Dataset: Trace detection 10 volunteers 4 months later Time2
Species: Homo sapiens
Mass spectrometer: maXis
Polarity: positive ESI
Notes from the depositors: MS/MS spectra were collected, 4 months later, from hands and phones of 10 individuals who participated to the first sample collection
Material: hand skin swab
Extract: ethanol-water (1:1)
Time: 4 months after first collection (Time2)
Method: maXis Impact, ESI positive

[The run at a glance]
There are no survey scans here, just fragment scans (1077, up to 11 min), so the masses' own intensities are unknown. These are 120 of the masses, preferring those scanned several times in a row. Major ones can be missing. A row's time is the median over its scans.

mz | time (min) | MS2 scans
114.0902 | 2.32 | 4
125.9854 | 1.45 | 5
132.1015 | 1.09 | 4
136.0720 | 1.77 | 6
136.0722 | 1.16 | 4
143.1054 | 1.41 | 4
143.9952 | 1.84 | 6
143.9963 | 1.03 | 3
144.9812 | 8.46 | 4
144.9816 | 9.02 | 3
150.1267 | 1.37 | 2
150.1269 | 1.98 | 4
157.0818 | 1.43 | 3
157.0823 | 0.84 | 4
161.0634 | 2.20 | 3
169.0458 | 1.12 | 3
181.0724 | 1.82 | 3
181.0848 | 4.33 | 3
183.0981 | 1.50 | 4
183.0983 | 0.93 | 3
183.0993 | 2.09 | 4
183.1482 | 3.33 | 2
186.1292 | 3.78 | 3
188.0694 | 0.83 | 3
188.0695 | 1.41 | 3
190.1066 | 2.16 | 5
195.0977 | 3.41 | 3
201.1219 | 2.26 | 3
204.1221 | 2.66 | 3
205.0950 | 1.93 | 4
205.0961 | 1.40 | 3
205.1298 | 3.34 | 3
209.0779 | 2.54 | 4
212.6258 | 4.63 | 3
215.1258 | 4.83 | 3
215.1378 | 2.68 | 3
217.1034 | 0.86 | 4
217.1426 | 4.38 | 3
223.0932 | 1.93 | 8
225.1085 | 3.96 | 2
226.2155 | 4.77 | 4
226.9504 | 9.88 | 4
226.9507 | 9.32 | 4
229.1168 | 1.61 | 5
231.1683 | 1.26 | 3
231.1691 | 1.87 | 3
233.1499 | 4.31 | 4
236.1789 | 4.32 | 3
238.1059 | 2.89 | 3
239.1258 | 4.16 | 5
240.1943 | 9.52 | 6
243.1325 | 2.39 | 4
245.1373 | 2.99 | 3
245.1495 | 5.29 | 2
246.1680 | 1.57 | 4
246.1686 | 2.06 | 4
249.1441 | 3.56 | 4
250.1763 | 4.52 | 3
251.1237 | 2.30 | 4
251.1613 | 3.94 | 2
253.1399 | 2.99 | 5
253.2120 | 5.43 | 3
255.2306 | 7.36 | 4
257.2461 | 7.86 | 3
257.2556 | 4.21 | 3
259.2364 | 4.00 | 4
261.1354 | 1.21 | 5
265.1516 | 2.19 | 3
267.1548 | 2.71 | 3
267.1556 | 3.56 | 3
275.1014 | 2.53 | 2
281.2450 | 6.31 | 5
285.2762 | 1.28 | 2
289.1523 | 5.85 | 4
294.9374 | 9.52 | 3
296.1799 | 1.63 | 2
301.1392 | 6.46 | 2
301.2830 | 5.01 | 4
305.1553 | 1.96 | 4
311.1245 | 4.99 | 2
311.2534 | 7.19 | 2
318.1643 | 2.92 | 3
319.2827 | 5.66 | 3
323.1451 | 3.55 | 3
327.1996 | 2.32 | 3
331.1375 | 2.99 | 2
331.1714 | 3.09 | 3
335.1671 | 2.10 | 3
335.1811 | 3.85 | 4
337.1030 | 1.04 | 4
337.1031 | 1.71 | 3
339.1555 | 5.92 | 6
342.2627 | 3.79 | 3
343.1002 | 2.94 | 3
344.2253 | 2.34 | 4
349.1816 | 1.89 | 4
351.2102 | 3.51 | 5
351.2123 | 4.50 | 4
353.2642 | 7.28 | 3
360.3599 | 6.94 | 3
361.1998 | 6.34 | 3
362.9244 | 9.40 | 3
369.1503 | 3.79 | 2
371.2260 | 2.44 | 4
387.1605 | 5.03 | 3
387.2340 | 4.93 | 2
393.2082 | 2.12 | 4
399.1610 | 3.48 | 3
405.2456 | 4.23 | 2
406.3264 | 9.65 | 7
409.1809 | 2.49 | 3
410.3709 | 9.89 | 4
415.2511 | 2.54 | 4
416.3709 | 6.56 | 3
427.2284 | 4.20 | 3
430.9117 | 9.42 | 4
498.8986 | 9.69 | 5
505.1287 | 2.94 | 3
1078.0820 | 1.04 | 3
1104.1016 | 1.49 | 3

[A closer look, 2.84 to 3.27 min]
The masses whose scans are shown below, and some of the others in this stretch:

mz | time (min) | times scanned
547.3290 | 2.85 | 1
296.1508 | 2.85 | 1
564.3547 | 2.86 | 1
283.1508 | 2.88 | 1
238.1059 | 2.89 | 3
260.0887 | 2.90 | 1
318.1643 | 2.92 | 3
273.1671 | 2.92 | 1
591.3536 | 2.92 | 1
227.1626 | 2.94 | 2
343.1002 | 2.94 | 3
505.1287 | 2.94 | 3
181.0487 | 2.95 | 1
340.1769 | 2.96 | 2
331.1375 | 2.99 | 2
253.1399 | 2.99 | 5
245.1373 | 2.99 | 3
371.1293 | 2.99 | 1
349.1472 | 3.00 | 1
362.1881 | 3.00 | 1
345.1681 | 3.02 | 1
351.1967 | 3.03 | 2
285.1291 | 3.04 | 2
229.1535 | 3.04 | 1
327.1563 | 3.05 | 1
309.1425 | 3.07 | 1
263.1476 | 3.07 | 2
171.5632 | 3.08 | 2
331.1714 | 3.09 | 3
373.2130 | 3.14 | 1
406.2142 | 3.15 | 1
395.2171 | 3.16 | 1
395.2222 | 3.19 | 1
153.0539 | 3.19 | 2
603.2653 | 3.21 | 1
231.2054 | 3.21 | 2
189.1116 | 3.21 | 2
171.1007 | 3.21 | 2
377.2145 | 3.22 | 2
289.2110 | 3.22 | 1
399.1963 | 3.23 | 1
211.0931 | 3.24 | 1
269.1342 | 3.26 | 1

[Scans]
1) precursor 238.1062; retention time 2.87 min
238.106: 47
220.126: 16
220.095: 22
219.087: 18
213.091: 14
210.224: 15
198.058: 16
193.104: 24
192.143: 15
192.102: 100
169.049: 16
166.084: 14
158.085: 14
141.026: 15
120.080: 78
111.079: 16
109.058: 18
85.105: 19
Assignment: [M+H]+ of C12H15NO4; a weak lead is N-lactoyl-phenylalanine, CC(O)C(=O)NC(Cc1ccccc1)C(=O)O or something close to it.

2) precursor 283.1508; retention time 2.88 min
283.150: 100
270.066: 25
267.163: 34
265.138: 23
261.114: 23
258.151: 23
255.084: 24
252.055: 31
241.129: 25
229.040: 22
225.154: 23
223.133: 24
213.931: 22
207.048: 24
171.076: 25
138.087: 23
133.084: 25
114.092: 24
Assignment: Tentative composition C15H23O5+. This scan alone may not settle the call. Much of the strong signal is not assigned to this ion.

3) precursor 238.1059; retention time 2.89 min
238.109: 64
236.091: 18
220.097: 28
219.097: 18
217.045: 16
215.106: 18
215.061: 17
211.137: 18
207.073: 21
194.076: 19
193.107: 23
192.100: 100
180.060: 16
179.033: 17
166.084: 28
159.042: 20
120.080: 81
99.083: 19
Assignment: Tentative composition C12H16NO4+. Much of the strong signal is not assigned to this ion.

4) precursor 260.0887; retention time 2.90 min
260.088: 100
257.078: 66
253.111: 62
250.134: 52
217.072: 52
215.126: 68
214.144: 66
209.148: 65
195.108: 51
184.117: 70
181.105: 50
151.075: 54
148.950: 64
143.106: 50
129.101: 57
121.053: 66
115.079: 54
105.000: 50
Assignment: Elutes with scan 1, and together they fit one molecule, C12H15NO4, as [M+H]+ there and [M+Na]+ here. That would make the ion C12H15NNaO4+.

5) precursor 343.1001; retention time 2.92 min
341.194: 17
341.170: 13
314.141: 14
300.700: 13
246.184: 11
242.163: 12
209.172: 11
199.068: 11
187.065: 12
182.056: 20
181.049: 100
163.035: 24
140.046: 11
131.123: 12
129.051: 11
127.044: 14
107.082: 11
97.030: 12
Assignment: Tentative composition C15H19O9+. This scan alone may not settle the call. Much of the strong signal is not assigned to this ion.

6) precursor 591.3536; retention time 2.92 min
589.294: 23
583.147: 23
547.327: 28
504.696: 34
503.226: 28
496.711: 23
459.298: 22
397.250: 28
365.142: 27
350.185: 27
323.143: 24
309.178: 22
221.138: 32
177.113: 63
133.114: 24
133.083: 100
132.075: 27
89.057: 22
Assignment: Ion formula C26H55O14+; adduct and structure open. This scan alone may not settle the call. Much of the strong signal is not assigned to this ion.

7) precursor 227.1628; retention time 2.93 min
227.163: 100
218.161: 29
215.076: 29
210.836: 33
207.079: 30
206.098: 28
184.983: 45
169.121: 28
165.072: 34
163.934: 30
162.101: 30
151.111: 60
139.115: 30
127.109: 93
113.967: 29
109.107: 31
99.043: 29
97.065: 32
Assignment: Ion formula C13H23O3+; adduct and structure open. This scan alone may not settle the call. Much of the strong signal is not assigned to this ion.

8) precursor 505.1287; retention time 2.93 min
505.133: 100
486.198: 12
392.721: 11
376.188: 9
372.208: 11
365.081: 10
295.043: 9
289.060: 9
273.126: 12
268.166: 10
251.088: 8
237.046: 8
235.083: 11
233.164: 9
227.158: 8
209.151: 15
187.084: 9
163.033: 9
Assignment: Ion formula C22H26NaO12+; adduct and structure open. Another ion of the same compound would help confirm this.

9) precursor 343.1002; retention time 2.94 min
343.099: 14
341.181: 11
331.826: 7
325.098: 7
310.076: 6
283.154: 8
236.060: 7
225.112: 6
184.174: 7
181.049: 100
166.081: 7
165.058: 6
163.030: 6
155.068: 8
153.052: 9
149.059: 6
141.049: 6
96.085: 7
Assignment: Tentative composition C15H19O9+. This scan alone may not settle the call.

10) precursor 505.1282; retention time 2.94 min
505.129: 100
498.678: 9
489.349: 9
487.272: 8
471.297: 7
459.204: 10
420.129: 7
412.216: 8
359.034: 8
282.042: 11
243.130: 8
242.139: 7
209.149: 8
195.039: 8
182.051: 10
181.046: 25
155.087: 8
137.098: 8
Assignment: Ion formula C22H26NaO12+; adduct and structure open. Another ion of the same compound would help confirm this.

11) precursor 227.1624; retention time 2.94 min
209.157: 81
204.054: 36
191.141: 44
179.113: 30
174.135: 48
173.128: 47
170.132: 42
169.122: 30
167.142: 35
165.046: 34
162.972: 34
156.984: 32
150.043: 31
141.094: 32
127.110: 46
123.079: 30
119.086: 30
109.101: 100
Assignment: Ion formula C13H23O3+; adduct and structure open. This scan alone may not settle the call. Much of the strong signal is not assigned to this ion.

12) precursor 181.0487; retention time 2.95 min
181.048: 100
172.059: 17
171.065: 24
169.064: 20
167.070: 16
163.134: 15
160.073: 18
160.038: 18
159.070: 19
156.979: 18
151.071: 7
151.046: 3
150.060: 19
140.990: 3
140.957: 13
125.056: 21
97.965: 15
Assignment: Tentative composition C9H9O4+. This scan alone may not settle the call. Much of the strong signal is not assigned to this ion.

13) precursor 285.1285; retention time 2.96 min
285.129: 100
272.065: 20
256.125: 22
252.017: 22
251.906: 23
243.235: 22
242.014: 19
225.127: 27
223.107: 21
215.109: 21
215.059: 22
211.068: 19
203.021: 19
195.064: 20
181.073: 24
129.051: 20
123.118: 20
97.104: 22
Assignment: Tentative composition C12H22NaO6+. Another ion of the same compound would help confirm this. Much of the strong signal is not assigned to this ion.

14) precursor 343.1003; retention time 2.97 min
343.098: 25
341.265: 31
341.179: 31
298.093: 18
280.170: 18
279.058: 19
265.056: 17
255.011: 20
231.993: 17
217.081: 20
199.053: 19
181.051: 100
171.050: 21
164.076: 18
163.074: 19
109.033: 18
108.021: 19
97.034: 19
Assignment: Tentative composition C15H19O9+. This scan alone may not settle the call. Much of the strong signal is not assigned to this ion.

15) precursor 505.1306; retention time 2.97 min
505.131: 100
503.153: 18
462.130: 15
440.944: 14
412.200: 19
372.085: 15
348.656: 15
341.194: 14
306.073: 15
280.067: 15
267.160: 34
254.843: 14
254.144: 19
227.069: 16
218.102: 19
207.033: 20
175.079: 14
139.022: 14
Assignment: Ion formula C22H26NaO12+; adduct and structure open. Another ion of the same compound would help confirm this.

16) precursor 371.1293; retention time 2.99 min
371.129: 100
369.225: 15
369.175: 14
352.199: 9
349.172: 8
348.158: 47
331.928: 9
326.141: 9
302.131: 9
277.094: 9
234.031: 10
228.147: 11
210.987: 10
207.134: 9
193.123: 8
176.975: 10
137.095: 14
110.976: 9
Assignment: Tentative composition C15H24NaO9+. Another ion of the same compound would help confirm this.

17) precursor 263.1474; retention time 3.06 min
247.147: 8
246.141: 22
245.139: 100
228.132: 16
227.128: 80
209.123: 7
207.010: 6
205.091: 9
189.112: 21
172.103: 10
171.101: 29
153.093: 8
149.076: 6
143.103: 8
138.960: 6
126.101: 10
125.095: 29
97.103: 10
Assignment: Likely formula C12H22O6 ([M+H]+, ion C12H23O6+). Class: Hydroxy acids and derivatives.

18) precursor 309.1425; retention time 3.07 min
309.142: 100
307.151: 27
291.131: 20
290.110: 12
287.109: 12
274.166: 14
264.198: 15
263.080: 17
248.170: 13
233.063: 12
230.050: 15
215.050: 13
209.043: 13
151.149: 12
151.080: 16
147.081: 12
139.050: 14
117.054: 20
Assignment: Tentative composition C15H21N2O5+. This scan alone may not settle the call.

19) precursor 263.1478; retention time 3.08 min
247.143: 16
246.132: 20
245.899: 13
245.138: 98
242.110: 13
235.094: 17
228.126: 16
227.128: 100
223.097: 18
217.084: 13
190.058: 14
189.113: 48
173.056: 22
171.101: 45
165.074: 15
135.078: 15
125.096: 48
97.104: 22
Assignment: Likely the lipid MG 9:1;O2 (C12H22O6, [M+H]+).

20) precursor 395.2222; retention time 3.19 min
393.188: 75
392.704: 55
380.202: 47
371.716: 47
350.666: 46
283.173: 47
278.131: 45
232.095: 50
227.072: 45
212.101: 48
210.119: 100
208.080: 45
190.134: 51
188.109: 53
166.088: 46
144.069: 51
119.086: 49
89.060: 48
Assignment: Tentative composition C18H35O9+. Another ion of the same compound would help confirm this. Much of the strong signal is not assigned to this ion.

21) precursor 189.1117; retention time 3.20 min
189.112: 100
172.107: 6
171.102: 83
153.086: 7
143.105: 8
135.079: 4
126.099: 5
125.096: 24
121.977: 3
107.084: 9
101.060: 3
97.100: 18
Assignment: [M+H]+ of C9H16O4; a weak lead is Azelaic acid, O=C(O)CCCCCCCC(=O)O or something close to it. Class: Fatty Acyls.
Chance of each structure for C9H16O4 [M+H]+:
  Azelaic acid, O=C(O)CCCCCCCC(=O)O, p=0.34
  none of these, p=0.66

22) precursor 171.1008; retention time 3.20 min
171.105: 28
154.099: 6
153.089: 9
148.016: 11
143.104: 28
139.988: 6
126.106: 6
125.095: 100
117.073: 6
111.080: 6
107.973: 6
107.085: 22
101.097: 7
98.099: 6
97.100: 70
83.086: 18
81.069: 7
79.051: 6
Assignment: Elutes with scan 21, and the two masses fit one molecule, C9H16O4, as [M+H]+ there and [M+H-H2O]+ here. So this ion is probably C9H15O3+.
Chance of each structure for C9H14O3 [M+H]+:
  3-butyl-3-methyloxolane-2,5-dione, CCCCC1(C)CC(=O)OC1=O, p=0.05
  3,3,4,4-tetramethyloxane-2,6-dione, CC1(C)CC(=O)OC(=O)C1(C)C, p=0.05
  3-methyl-3-propyloxane-2,6-dione, CCCC1(C)CCC(=O)OC1=O, p=0.03
  none of these, p=0.87

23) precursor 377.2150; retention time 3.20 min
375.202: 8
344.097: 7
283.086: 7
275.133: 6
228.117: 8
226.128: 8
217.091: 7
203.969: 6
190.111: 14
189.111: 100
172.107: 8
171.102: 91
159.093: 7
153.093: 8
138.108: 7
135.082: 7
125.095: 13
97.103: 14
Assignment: Elutes with scan 21, and together they fit one molecule, C9H16O4, as [M+H]+ there and [2M+H]+ here. The ion is then C18H33O8+.

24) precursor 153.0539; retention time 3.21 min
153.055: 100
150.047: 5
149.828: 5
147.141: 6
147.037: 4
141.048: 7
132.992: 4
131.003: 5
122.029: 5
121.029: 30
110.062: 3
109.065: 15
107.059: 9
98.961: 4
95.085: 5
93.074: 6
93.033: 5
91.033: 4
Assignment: Tentative composition C8H9O3+.

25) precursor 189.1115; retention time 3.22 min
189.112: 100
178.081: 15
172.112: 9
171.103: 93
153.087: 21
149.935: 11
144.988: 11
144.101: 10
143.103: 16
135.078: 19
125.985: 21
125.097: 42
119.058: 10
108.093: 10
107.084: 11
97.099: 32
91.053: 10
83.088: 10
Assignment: Likely formula C9H16O4 ([M+H]+, ion C9H17O4+).
Chance of each structure for C9H16O4 [M+H]+:
  Azelaic acid, O=C(O)CCCCCCCC(=O)O, p=0.13
  none of these, p=0.87

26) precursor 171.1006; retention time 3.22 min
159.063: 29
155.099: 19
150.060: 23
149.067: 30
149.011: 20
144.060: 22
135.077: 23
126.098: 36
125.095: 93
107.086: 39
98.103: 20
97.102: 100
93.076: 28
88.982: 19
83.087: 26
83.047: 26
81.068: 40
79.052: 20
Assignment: Comes out with scan 21, and together they fit one molecule, C9H16O4, as [M+H]+ there and [M+H-H2O]+ here. The ion is then C9H15O3+.

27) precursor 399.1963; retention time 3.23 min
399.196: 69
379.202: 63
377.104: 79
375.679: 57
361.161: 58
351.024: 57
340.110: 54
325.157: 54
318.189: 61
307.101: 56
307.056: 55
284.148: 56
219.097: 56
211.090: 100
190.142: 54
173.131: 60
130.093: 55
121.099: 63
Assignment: Elutes with scan 21, and together they fit one molecule, C9H16O4, as [M+H]+ there and [2M+Na]+ here. The ion is then C18H32NaO8+.

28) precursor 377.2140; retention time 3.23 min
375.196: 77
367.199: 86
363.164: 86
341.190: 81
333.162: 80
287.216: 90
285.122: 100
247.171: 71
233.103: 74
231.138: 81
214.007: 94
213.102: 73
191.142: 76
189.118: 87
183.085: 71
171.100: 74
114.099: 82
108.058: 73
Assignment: Elutes with scan 21, and together they fit one molecule, C9H16O4, as [M+H]+ there and [2M+H]+ here. So this ion is probably C18H33O8+.

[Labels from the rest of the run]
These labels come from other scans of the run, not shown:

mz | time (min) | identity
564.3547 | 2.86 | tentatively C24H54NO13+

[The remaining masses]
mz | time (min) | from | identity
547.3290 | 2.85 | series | likely a PEG-type polymer or detergent, in a series 44.026 Da apart in neutral mass
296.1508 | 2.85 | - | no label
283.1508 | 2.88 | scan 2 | tentatively C15H23O5+ (the spectrum may be mixed)
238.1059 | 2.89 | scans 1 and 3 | tentatively N-lactoyl-phenylalanine or an isomer, C12H15NO4 [M+H]+
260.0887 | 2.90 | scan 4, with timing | probably [M+Na]+ of the molecule that gives 238.1059 (tentatively N-lactoyl-phenylalanine or an isomer)
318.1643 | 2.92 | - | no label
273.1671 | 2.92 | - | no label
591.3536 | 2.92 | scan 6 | probably C26H55O14+ (the spectrum may be mixed), in a PEG-type series, so probably a contaminant
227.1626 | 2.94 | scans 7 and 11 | probably C13H23O3+ (the spectrum may be mixed)
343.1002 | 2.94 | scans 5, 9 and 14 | tentatively C15H19O9+ (the spectrum may be mixed)
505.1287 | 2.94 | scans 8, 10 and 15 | probably C22H26NaO12+
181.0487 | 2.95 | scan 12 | tentatively C9H9O4+ (the spectrum may be mixed)
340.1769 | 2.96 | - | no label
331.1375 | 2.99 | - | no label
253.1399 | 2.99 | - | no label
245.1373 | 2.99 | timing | probably [M+H-H2O]+ of the molecule that gives 263.1476 (likely MG 9:1;O2)
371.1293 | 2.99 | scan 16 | tentatively C15H24NaO9+
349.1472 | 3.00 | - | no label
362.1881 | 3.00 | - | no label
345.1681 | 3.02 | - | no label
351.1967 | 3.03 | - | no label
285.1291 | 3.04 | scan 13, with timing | probably [M+Na]+ of the molecule that gives 263.1476 (likely MG 9:1;O2)
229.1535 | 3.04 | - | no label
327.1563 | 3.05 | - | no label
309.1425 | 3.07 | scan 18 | tentatively C15H21N2O5+
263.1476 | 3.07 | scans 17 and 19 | likely MG 9:1;O2, C12H22O6 [M+H]+
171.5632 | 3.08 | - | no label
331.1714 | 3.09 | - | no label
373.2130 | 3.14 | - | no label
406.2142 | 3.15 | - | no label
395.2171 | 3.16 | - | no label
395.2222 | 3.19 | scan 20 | tentatively C18H35O9+ (the spectrum may be mixed)
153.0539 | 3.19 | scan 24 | tentatively C8H9O3+
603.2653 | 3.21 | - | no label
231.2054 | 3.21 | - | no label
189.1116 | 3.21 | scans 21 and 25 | tentatively Azelaic acid or an isomer, C9H16O4 [M+H]+
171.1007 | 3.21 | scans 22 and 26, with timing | probably [M+H-H2O]+ of the molecule that gives 189.1116 (tentatively Azelaic acid or an isomer)
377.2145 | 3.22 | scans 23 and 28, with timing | probably [2M+H]+ of the molecule that gives 189.1116 (tentatively Azelaic acid or an isomer)
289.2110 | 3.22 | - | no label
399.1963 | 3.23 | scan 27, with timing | probably [2M+Na]+ of the molecule that gives 189.1116 (tentatively Azelaic acid or an isomer)
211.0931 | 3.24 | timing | probably [M+Na]+ of the molecule that gives 189.1116 (tentatively Azelaic acid or an isomer)
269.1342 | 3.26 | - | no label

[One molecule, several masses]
- At 2.89 min, 2 masses probably come from one molecule, tentatively N-lactoyl-phenylalanine or an isomer (C12H15NO4): 238.1059 [M+H]+ and 260.0887 [M+Na]+.
- At 3.07 min, 3 masses probably come from one molecule, likely MG 9:1;O2 (C12H22O6): 263.1476 [M+H]+, 285.1291 [M+Na]+ and 245.1373 [M+H-H2O]+.
- At 3.21 min, 5 masses probably come from one molecule, tentatively Azelaic acid or an isomer (C9H16O4): 189.1116 [M+H]+, 211.0931 [M+Na]+, 171.1007 [M+H-H2O]+, 377.2145 [2M+H]+ and 399.1963 [2M+Na]+.